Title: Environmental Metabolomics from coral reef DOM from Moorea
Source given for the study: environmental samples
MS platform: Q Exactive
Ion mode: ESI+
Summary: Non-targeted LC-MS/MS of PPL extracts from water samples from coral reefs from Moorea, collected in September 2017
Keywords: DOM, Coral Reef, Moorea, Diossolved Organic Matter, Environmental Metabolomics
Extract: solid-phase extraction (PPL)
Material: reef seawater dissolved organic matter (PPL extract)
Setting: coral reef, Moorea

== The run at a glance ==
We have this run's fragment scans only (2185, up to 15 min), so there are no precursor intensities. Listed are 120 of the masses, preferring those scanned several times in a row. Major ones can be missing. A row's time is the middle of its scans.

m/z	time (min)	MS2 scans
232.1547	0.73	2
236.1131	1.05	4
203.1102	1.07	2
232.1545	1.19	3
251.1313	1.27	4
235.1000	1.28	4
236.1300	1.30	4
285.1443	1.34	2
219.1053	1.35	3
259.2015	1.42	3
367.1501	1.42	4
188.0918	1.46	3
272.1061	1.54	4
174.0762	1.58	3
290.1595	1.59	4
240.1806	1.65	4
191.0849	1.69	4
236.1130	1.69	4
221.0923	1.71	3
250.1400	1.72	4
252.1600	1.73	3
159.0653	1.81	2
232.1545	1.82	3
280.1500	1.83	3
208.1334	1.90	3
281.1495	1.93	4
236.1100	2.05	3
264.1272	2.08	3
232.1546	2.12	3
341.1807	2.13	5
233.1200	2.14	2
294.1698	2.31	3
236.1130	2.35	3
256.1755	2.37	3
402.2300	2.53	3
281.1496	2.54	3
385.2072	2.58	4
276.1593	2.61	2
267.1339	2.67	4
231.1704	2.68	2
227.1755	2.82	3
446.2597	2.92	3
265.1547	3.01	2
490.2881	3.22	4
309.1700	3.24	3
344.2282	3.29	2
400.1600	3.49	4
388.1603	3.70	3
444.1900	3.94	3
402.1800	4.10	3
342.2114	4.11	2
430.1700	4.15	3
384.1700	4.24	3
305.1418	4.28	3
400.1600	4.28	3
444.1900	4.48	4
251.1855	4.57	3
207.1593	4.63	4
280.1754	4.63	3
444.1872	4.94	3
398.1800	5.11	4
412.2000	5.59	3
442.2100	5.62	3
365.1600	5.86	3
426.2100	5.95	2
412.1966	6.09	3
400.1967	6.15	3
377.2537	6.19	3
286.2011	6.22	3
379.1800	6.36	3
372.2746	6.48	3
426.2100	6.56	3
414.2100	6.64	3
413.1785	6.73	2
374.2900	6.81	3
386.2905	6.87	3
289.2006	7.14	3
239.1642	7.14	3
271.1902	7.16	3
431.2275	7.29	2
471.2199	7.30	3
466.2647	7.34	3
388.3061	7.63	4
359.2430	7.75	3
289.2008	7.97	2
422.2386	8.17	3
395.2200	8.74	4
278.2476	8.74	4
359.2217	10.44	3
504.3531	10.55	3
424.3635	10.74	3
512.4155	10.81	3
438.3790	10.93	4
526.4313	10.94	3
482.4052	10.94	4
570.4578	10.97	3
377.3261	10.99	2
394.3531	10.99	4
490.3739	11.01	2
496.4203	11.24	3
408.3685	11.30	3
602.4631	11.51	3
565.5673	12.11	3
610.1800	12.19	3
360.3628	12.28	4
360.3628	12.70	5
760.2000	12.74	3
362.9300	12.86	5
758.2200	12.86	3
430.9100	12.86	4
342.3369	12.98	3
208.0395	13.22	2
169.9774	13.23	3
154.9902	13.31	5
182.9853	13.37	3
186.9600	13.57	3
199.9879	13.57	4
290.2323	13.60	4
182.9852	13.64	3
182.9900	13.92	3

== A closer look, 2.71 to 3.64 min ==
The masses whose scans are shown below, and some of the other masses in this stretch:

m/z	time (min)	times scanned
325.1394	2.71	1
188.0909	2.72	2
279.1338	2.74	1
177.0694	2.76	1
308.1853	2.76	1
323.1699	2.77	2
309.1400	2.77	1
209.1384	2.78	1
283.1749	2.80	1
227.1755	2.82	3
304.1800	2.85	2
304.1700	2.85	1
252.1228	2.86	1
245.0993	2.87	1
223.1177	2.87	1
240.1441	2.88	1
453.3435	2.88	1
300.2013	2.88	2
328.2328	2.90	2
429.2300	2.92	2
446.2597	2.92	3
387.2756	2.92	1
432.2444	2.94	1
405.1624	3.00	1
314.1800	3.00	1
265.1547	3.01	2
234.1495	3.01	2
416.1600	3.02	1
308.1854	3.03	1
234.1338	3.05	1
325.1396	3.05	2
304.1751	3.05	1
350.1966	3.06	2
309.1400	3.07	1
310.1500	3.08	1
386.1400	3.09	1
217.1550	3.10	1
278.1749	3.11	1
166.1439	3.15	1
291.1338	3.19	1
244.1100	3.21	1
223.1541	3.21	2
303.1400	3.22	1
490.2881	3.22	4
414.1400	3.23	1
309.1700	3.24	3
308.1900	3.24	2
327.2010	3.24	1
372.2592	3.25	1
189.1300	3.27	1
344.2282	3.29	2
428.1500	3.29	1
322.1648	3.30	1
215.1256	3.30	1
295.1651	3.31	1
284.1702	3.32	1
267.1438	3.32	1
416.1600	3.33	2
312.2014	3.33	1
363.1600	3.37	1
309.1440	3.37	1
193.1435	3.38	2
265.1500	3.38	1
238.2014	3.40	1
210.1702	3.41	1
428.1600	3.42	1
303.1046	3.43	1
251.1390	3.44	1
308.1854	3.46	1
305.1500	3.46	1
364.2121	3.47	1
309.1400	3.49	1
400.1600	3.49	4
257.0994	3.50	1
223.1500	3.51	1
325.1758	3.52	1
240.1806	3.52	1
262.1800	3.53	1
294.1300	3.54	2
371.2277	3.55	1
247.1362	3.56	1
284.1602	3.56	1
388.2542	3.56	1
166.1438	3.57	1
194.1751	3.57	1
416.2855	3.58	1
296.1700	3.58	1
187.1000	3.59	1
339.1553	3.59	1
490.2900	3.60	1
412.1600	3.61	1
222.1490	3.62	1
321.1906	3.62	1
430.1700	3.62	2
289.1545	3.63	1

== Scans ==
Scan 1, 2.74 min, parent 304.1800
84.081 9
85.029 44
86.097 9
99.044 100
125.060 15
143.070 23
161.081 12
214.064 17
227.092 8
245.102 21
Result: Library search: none. No confident formula. Low-mass fragments fit 125.060 C7H9O2+, 99.044 C5H7O2+, 86.097 C5H12N+, 85.029 C4H5O2+, 84.081 C5H10N+.

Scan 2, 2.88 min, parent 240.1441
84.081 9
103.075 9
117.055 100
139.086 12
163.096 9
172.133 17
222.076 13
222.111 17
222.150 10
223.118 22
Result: Tentatively 2-[2-[2-(2-hydroxyethoxy)ethoxy]ethoxy]ethyl formate, O=COCCOCCOCCOCCO (C9H18O6, [M+NH4]+). Likely class: Carboxylic acids and derivatives. This scan alone may not settle the call.
Candidates for C9H18O6 [M+NH4]+, with the chance of each: 2-[2-[2-(2-hydroxyethoxy)ethoxy]ethoxy]ethyl formate, O=COCCOCCOCCOCCO: 57%; other: 43%
Peak assignments: 223.118: C9H19O6+ (loss of NH3); 163.096: C7H15O4+ (loss of C2H7NO2); 117.055: C5H9O3+; 103.075: C5H11O2+

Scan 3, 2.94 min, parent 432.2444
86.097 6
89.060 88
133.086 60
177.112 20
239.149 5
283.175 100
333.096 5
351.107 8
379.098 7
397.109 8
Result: C17H38NO11+; most likely C17H34O11 as [M+NH4]+. No structure assigned.
Peak assignments: 283.175: C12H27O7+; 239.149: C10H23O6+; 177.112: C8H17O4+; 133.086: C6H13O3+; 89.060: C4H9O2+

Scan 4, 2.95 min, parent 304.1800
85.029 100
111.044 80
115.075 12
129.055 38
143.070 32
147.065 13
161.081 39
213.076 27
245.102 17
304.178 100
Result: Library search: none. No confident formula. Low-mass fragments fit 115.075 C6H11O2+, 111.044 C6H7O2+, 85.029 C4H5O2+.

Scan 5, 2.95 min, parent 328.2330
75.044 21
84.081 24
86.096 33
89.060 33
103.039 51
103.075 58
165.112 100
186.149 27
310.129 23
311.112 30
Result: Best ion formula, uncertain: C14H34NO7+. This scan alone may not settle the call.
Peak assignments: 165.112: C7H17O4+; 103.075: C5H11O2+; 103.039: C4H7O3+; 89.060: C4H9O2+; 75.044: C3H7O2+

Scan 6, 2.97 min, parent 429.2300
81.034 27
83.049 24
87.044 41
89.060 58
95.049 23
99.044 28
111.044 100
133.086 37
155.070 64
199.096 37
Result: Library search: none. No confident formula. Low-mass fragments fit 155.070 C8H11O3+, 133.086 C6H13O3+, 111.044 C6H7O2+, 99.044 C5H7O2+, 95.049 C6H7O+, 89.060 C4H9O2+, 87.044 C4H7O2+, 83.049 C5H7O+, 81.034 C5H5O+. Possible markers: 133.086 (polyethylene glycol unit), 89.060 (polyethylene glycol unit).

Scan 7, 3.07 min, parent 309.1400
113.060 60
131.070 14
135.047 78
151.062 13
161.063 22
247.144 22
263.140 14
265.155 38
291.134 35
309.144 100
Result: Likely calcium adduct ion: CaC10H27N3O3S+.

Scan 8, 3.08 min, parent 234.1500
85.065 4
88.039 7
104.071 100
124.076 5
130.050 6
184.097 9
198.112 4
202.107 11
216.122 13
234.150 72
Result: Best ion formula, uncertain: C14H20NO2+.
Peak assignments: 234.150: C14H20NO2+ (precursor); 124.076: C7H10NO+; 104.071: C4H10NO2+; 88.039: C3H6NO2+

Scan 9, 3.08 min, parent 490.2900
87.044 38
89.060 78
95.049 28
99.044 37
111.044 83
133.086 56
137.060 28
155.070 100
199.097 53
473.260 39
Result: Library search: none. Ranked ion formulas (unconfirmed): C26H40N3O6+ 0.38. Low-mass fragments fit 155.070 C8H11O3+, 133.086 C6H13O3+, 111.044 C6H7O2+, 99.044 C5H7O2+, 95.049 C6H7O+, 89.060 C4H9O2+, 87.044 C4H7O2+. Possible markers: 133.086 (polyethylene glycol unit), 89.060 (polyethylene glycol unit).

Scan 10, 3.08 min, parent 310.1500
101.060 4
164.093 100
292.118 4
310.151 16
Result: Ion formula C13H20N5O4+; adduct and structure open.
Peak assignments: 310.151: C13H20N5O4+ (precursor); 164.093: C7H10N5+; 101.060: C5H9O2+

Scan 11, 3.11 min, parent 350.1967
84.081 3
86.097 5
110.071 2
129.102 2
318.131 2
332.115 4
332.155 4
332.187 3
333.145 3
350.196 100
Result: Best ion formula, uncertain: C19H28NO5+. This scan alone may not settle the call.

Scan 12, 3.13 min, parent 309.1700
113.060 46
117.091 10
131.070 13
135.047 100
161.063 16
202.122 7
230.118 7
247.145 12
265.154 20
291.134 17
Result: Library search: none. No confident formula. Low-mass fragments fit 131.070 C6H11O3+, 117.091 C6H13O2+, 113.060 C6H9O2+.

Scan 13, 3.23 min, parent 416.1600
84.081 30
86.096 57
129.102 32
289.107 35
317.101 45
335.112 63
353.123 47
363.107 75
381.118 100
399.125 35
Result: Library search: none. No confident formula. Low-mass fragments fit 129.102 C6H13N2O+, 86.096 C5H12N+, 84.081 C5H10N+. Possible markers: 86.096 (leucine or isoleucine immonium), 84.081 (lysine or pipecolate immonium).

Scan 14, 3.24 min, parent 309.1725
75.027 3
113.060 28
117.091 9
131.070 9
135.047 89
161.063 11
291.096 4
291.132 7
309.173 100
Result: Best ion formula, uncertain: C14H29O5S+.
Peak assignments: 309.173: C14H29O5S+ (precursor); 161.063: C7H13O2S+; 135.047: C5H11O2S+; 131.070: C6H11O3+; 117.091: C6H13O2+; 113.060: C6H9O2+

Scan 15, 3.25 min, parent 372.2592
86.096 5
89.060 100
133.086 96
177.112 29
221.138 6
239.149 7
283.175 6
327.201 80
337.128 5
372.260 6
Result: C16H38NO8+; most likely C16H34O8 as [M+NH4]+. No structure assigned. Likely class: Organooxygen compounds.
Candidates for C16H34O8 [M+NH4]+, with the chance of each: CCOCCOCCOCCOCCOCCOCCOCCO: 20%; other: 80%
Peak assignments: 372.260: C16H38NO8+ (precursor); 327.201: C14H31O8+ (loss of C2H7N); 283.175: C12H27O7+ (loss of C4H11NO); 239.149: C10H23O6+; 177.112: C8H17O4+; 133.086: C6H13O3+; 89.060: C4H9O2+

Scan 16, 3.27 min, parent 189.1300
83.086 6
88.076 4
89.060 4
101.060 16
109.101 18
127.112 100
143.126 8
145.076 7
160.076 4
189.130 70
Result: Ion formula C10H21OS+; adduct and structure open.
Candidates for C10H21OS [M]+, with the chance of each: CC(=O)CCCCCC[S+](C)C (in silico): 11%; other: 89%
Peak assignments: 189.130: C10H21OS+ (precursor); 127.112: C8H15O+ (loss of C2H6S); 109.101: C8H13+; 83.086: C6H11+

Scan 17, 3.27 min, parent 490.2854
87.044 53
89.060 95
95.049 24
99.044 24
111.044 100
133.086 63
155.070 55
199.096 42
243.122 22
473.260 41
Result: C20H44NO12+; most likely C20H40O12 as [M+NH4]+. No structure assigned. Likely class: Organooxygen compounds.
Peak assignments: 473.260: C20H41O12+ (loss of NH3); 243.122: C12H19O5+; 199.096: C10H15O4+; 155.070: C8H11O3+; 133.086: C6H13O3+; 111.044: C6H7O2+; 99.044: C5H7O2+; 95.049: C6H7O+; 89.060: C4H9O2+; 87.044: C4H7O2+

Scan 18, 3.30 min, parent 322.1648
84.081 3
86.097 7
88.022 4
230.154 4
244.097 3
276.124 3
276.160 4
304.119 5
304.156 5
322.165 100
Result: Ion formula C17H24NO5+; adduct and structure open.
Peak assignments: 322.165: C17H24NO5+ (precursor); 276.160: C16H22NO3+ (loss of CH2O2); 244.097: C14H14NO3+; 230.154: C15H20NO+ (loss of C2H4O4); 86.097: C5H12N+; 84.081: C5H10N+

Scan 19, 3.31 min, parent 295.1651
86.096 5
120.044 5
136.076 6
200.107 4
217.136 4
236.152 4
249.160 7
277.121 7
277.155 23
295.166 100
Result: Best ion formula, uncertain: C15H23N2O4+.
Peak assignments: 295.166: C15H23N2O4+ (precursor); 277.155: C15H21N2O3+ (loss of H2O); 249.160: C14H21N2O2+ (loss of CH2O2); 236.152: C13H20N2O2+•; 200.107: C13H14NO+; 136.076: C8H10NO+; 120.044: C7H6NO+; 86.096: C5H12N+

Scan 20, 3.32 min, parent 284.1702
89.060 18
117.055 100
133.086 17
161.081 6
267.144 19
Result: Tentatively COC(=O)COCCOCCOCCOCCO (C11H22O7, [M+NH4]+). Likely class: Carboxylic acids and derivatives.
Candidates for C11H22O7 [M+NH4]+, with the chance of each: COC(=O)COCCOCCOCCOCCO: 69%; other: 31%
Peak assignments: 267.144: C11H23O7+ (loss of NH3); 133.086: C6H13O3+; 117.055: C5H9O3+; 89.060: C4H9O2+

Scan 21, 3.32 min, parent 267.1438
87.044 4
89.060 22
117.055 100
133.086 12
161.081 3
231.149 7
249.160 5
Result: Elutes with scan 20, and the two masses fit one molecule, C11H22O7, as [M+NH4]+ there and [M+H]+ here. The ion is then C11H23O7+.
Candidates for C11H22O7 [M+H]+, with the chance of each: COC(=O)COCCOCCOCCOCCO: 37%; other: 63%
Peak assignments: 133.086: C6H13O3+; 117.055: C5H9O3+; 89.060: C4H9O2+

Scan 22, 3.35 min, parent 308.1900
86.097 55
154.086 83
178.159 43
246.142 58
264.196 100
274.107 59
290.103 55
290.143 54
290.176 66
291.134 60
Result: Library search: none. No confident formula. Low-mass fragments fit 86.097 C5H12N+. Possible markers: 86.097 (leucine or isoleucine immonium).

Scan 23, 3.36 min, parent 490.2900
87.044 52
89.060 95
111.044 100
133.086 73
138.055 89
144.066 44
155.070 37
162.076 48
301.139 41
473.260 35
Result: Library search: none. Ranked ion formulas (unconfirmed): C26H40N3O6+ 0.39. Low-mass fragments fit 162.076 C6H12NO4+, 155.070 C8H11O3+, 144.066 C6H10NO3+, 138.055 C7H8NO2+, 133.086 C6H13O3+, 111.044 C6H7O2+, 89.060 C4H9O2+, 87.044 C4H7O2+. Possible markers: 133.086 (polyethylene glycol unit), 89.060 (polyethylene glycol unit).

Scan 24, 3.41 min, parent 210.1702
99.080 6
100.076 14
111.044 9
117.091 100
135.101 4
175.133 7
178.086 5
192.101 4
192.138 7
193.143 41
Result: C9H24NO4+; most likely C9H20O4 as [M+NH4]+. No structure assigned. Likely class: Organooxygen compounds.
Candidates for C9H20O4 [M+NH4]+, with the chance of each: 1-[2-(2-hydroxypropoxy)propoxy]propan-2-ol, CC(O)COCC(C)OCC(C)O: 12%; 3-[3-(3-hydroxypropoxy)propoxy]propan-1-ol, OCCCOCCCOCCCO: 8%; other: 80%
Peak assignments: 193.143: C9H21O4+ (loss of NH3); 175.133: C9H19O3+ (loss of H2O + NH3); 117.091: C6H13O2+; 99.080: C6H11O+

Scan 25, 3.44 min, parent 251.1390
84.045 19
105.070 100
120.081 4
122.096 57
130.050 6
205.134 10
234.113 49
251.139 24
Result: C13H19N2O3+; most likely C13H18N2O3 as [M+H]+. No structure assigned. Likely class: Carboxylic acids and derivatives.
Candidates for C13H18N2O3 [M+H]+, with the chance of each: 2-amino-5-oxo-5-(2-phenylethylamino)pentanoic acid, NC(CCC(=O)NCCc1ccccc1)C(=O)O (in silico): 23%; other: 77%
Peak assignments: 251.139: C13H19N2O3+ (precursor); 234.113: C13H16NO3+ (loss of NH3); 205.134: C12H17N2O+ (loss of CH2O2); 130.050: C5H8NO3+; 122.096: C8H12N+; 120.081: C8H10N+; 105.070: C8H9+; 84.045: C4H6NO+

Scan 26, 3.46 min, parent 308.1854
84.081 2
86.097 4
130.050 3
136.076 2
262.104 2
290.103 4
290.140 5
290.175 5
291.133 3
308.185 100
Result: Ion formula C17H26NO4+; adduct and structure open.
Peak assignments: 308.185: C17H26NO4+ (precursor); 290.175: C17H24NO3+ (loss of H2O); 136.076: C8H10NO+; 130.050: C5H8NO3+; 86.097: C5H12N+; 84.081: C5H10N+

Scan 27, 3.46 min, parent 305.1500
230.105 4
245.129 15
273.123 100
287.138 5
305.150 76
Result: C16H21N2O4+; most likely C16H20N2O4 as [M+H]+. No structure assigned.
Candidates for C16H20N2O4 [M+H]+, with the chance of each: Tomaymycin, CC=C1CC2C(OC)Nc3cc(O)c(OC)cc3C(=O)N2C1: 39%; other: 61%
Peak assignments: 305.150: C16H21N2O4+ (precursor); 287.138: C16H19N2O3+ (loss of H2O); 273.123: C15H17N2O3+ (loss of CH4O); 245.129: C14H17N2O2+ (loss of C2H4O2)

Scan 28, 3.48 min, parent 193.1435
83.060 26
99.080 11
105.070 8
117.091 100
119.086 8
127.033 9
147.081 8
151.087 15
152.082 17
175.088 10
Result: Appears at about the same time as scan 24, and together they fit one molecule, C9H20O4, as [M+NH4]+ there and [M+H]+ here. That would make the ion C9H21O4+.
Peak assignments: 117.091: C6H13O2+ (loss of C3H8O2); 105.070: C8H9+; 99.080: C6H11O+

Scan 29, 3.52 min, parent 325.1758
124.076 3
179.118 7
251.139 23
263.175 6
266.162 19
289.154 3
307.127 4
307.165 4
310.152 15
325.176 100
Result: Best ion formula, uncertain: C16H25N2O5+.
Peak assignments: 325.176: C16H25N2O5+ (precursor); 310.152: C15H22N2O5+•; 307.165: C16H23N2O4+ (loss of H2O); 289.154: C16H21N2O3+ (loss of 2 H2O); 266.162: C14H22N2O3+•; 263.175: C15H23N2O2+ (loss of CH2O3); 251.139: C13H19N2O3+ (loss of C3H6O2); 179.118: C10H15N2O+; 124.076: C7H10NO+

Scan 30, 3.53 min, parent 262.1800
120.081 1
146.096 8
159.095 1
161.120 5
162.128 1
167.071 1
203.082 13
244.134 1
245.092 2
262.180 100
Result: C16H24NO2+; most likely C16H23NO2 as [M+H]+. No structure assigned.

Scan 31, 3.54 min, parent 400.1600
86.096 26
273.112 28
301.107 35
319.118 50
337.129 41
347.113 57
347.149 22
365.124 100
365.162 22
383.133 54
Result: Ion formula C18H26NO9+; adduct and structure open.
Peak assignments: 383.133: C18H23O9+ (loss of NH3); 365.124: C18H21O8+ (loss of H2O + NH3); 347.113: C18H19O7+ (loss of 2 H2O + NH3); 337.129: C17H21O7+ (loss of CH5NO2); 319.118: C17H19O6+; 301.107: C17H17O5+; 273.112: C16H17O4+

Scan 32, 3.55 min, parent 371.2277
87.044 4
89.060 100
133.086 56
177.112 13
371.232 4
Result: Ion formula C16H35O9+; adduct and structure open. Likely class: Organooxygen compounds.
Peak assignments: 371.232: C16H35O9+ (precursor); 177.112: C8H17O4+; 133.086: C6H13O3+; 89.060: C4H9O2+

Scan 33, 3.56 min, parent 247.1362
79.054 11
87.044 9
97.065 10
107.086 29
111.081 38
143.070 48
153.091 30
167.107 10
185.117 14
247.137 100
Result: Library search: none. Ranked ion formulas (unconfirmed): C12H23O3S+ 0.81. Top candidate: [M+H]+ of C12H22O3S. Assuming C12H23O3S+: fragment formulas: 185.117 C10H17O3+, 167.107 C10H15O2+, 153.091 C9H13O2+, 143.070 C7H11O3+, 111.081 C7H11O+, 107.086 C8H11+, 97.065 C6H9O+, 87.044 C4H7O2+, 79.054 C6H7+.

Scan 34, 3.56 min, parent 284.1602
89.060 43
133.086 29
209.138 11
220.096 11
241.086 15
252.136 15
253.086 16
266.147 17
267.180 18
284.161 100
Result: Best ion formula, uncertain: C13H22N3O4+. This scan alone may not settle the call.

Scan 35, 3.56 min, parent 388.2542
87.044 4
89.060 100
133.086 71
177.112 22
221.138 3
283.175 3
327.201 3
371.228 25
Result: Best structure, with high confidence: Octaethylene glycol, OCCOCCOCCOCCOCCOCCOCCOCCO (C16H34O9, [M+NH4]+).
Candidates for C16H34O9 [M+NH4]+, with the chance of each: Octaethylene glycol, OCCOCCOCCOCCOCCOCCOCCOCCO: 91%; other: 9%
Peak assignments: 371.228: C16H35O9+ (loss of NH3); 177.112: C8H17O4+; 133.086: C6H13O3+; 89.060: C4H9O2+

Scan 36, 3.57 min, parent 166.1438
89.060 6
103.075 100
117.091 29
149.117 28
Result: C7H20NO3+; most likely C7H16O3 as [M+NH4]+. No structure assigned.
Candidates for C7H16O3 [M+NH4]+, with the chance of each: 1-ethoxy-2-(2-methoxyethoxy)ethane, CCOCCOCCOC: 7%; 1-ethoxy-2,3-dimethoxypropane, CCOCC(COC)OC: 3%; other: 90%
Peak assignments: 149.117: C7H17O3+ (loss of NH3); 117.091: C6H13O2+; 103.075: C5H11O2+; 89.060: C4H9O2+

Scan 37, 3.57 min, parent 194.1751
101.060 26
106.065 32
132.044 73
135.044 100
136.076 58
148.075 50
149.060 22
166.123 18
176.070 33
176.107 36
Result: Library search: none. No confident formula.

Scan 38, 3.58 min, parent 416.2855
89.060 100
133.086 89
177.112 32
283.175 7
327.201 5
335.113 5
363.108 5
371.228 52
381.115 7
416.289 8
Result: C18H42NO9+; most likely C18H38O9 as [M+NH4]+. No structure assigned. Likely class: Organooxygen compounds.
Candidates for C18H38O9 [M+NH4]+, with the chance of each: 3,6,9,12,15,18,21,24-octaoxahexacosan-1-ol, CCOCCOCCOCCOCCOCCOCCOCCOCCO: 41%; other: 59%
Peak assignments: 416.289: C18H42NO9+ (precursor); 371.228: C16H35O9+ (loss of C2H7N); 327.201: C14H31O8+ (loss of C4H11NO); 283.175: C12H27O7+; 177.112: C8H17O4+; 133.086: C6H13O3+; 89.060: C4H9O2+

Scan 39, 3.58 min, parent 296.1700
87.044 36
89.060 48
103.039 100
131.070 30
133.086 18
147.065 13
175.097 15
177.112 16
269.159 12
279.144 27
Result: Tentatively 1,4,7,10,13,16-hexaoxacyclooctadecan-2-one, O=C1COCCOCCOCCOCCOCCO1 (C12H22O7, [M+NH4]+).
Candidates for C12H22O7 [M+NH4]+, with the chance of each: 1,4,7,10,13,16-hexaoxacyclooctadecan-2-one, O=C1COCCOCCOCCOCCOCCO1: 66%; other: 34%
Peak assignments: 279.144: C12H23O7+ (loss of NH3); 269.159: C11H25O7+ (loss of HCN); 177.112: C8H17O4+; 175.097: C8H15O4+; 147.065: C6H11O4+; 133.086: C6H13O3+; 131.070: C6H11O3+; 103.039: C4H7O3+; 89.060: C4H9O2+; 87.044: C4H7O2+

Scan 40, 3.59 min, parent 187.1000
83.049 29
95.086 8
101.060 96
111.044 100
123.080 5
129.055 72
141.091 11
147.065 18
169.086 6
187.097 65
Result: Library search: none. No confident formula. Low-mass fragments fit 95.086 C7H11+.

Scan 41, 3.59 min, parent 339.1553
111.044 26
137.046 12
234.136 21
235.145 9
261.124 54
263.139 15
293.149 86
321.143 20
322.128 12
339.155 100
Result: Ion formula C16H23N2O6+; adduct and structure open.
Peak assignments: 339.155: C16H23N2O6+ (precursor); 322.128: C16H20NO6+ (loss of NH3); 293.149: C15H21N2O4+ (loss of CH2O2); 263.139: C14H19N2O3+ (loss of C2H4O3); 261.124: C14H17N2O3+ (loss of C2H6O3); 235.145: C13H19N2O2+; 234.136: C13H18N2O2+•; 111.044: C6H7O2+

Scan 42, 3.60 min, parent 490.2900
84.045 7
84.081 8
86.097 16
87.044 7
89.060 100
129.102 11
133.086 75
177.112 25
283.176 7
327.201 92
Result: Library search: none. No confident formula. Low-mass fragments fit 133.086 C6H13O3+, 129.102 C6H13N2O+, 89.060 C4H9O2+, 87.044 C4H7O2+, 86.097 C5H12N+, 84.081 C5H10N+, 84.045 C4H6NO+. Possible markers: 133.086 (polyethylene glycol unit), 89.060 (polyethylene glycol unit), 86.097 (leucine or isoleucine immonium).

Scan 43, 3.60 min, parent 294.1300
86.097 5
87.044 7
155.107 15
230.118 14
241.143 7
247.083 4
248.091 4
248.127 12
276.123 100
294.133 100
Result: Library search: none. No confident formula. Low-mass fragments fit 155.107 C9H15O2+, 87.044 C4H7O2+, 86.097 C5H12N+.

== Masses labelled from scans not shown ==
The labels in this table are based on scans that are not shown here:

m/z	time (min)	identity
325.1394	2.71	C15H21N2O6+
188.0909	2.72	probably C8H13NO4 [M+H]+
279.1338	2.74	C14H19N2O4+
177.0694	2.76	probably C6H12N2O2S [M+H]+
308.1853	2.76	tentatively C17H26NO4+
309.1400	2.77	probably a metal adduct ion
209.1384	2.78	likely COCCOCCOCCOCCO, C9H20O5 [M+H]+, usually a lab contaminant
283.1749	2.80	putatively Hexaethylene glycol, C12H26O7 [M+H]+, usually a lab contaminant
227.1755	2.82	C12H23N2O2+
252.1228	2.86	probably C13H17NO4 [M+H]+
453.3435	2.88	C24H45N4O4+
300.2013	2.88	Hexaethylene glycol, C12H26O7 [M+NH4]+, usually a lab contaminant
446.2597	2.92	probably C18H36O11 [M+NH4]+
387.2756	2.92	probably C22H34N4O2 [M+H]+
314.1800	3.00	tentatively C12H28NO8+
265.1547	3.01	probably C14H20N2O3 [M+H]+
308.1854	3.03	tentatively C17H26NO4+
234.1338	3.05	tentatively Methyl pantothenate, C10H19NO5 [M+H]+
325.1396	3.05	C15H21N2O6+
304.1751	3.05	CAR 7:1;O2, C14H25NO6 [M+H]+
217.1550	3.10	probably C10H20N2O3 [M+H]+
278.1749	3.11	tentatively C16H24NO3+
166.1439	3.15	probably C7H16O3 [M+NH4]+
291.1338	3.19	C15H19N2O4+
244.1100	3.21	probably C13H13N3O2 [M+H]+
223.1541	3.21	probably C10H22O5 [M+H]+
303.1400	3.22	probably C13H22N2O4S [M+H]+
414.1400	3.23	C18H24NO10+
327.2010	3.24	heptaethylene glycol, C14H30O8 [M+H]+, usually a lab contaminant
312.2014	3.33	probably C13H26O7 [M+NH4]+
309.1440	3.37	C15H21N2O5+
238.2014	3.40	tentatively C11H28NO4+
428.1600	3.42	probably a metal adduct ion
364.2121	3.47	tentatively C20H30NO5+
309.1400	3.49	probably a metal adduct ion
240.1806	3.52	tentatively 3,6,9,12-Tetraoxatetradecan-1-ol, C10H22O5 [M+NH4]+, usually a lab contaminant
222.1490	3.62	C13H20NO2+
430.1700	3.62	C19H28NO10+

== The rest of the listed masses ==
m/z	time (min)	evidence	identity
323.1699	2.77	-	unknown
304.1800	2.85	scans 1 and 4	unknown
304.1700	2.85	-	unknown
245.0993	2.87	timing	probably [M+Na]+ of the molecule that gives 240.1441 (C9H18O6), usually a lab contaminant
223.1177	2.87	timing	probably [M+H]+ of the molecule that gives 240.1441 (C9H18O6), usually a lab contaminant
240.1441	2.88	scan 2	tentatively 2-[2-[2-(2-hydroxyethoxy)ethoxy]ethoxy]ethyl formate, C9H18O6 [M+NH4]+, usually a lab contaminant
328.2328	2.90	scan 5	tentatively C14H34NO7+, in a PEG-type series, so probably a contaminant
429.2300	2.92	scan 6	unknown
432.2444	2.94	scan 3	probably C17H34O11 [M+NH4]+
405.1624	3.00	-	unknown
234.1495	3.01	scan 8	tentatively C14H20NO2+
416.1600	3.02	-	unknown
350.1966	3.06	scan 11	tentatively C19H28NO5+
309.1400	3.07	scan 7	probably a calcium adduct ion
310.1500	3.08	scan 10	C13H20N5O4+
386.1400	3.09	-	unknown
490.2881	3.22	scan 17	probably C20H40O12 [M+NH4]+
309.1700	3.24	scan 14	tentatively C14H29O5S+
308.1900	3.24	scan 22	unknown
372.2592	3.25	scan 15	probably C16H34O8 [M+NH4]+, in a PEG-type series, so probably a contaminant
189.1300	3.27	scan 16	C10H21OS+
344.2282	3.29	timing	probably [M+NH4]+ of the molecule that gives 327.2010 (heptaethylene glycol), usually a lab contaminant
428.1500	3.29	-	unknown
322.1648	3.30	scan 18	C17H24NO5+
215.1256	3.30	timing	probably [M+Na]+ of the molecule that gives 193.1435 (C9H20O4)
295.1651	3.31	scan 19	tentatively C15H23N2O4+
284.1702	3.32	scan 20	tentatively COC(=O)COCCOCCOCCOCCO, C11H22O7 [M+NH4]+, usually a lab contaminant
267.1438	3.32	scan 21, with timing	probably [M+H]+ of the molecule that gives 284.1702 (tentatively COC(=O)COCCOCCOCCOCCO), usually a lab contaminant
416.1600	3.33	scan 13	unknown
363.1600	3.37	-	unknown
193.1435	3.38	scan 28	probably C9H20O4 [M+H]+
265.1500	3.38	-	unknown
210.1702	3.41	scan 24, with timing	probably [M+NH4]+ of the molecule that gives 193.1435 (C9H20O4)
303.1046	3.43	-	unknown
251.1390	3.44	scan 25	probably C13H18N2O3 [M+H]+
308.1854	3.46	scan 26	C17H26NO4+
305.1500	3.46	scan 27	probably C16H20N2O4 [M+H]+
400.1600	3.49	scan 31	C18H26NO9+
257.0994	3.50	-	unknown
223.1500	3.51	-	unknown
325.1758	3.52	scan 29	tentatively C16H25N2O5+
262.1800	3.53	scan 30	probably C16H23NO2 [M+H]+
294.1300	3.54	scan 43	unknown
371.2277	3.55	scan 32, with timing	probably [M+H]+ of the molecule that gives 388.2542 (Octaethylene glycol), usually a lab contaminant
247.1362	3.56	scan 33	unknown
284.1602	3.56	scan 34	tentatively C13H22N3O4+
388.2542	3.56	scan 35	Octaethylene glycol, C16H34O9 [M+NH4]+, usually a lab contaminant
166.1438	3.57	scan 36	probably C7H16O3 [M+NH4]+
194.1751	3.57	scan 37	unknown
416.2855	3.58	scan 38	probably C18H38O9 [M+NH4]+, in a PEG-type series, so probably a contaminant
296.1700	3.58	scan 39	tentatively 1,4,7,10,13,16-hexaoxacyclooctadecan-2-one, C12H22O7 [M+NH4]+, usually a lab contaminant
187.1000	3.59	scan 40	unknown
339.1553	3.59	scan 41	C16H23N2O6+
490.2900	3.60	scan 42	unknown
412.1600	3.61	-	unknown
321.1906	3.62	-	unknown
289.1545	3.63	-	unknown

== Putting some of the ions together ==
- At 2.88 min, 3 masses probably come from one molecule, tentatively 2-[2-[2-(2-hydroxyethoxy)ethoxy]ethoxy]ethyl formate (C9H18O6), usually a lab contaminant: 240.1441 [M+NH4]+, 223.1177 [M+H]+ and 245.0993 [M+Na]+.
- At 3.24 min, 2 masses probably come from one molecule, heptaethylene glycol (C14H30O8), usually a lab contaminant: 327.2010 [M+H]+ and 344.2282 [M+NH4]+.
- At 3.32 min, 2 masses probably come from one molecule, tentatively COC(=O)COCCOCCOCCOCCO (C11H22O7), usually a lab contaminant: 284.1702 [M+NH4]+ and 267.1438 [M+H]+.
- At 3.38 min, 3 masses probably come from one molecule, C9H20O4: 193.1435 [M+H]+, 215.1256 [M+Na]+ and 210.1702 [M+NH4]+.
- At 3.56 min, 2 masses probably come from one molecule, Octaethylene glycol (C16H34O9), usually a lab contaminant: 388.2542 [M+NH4]+ and 371.2277 [M+H]+.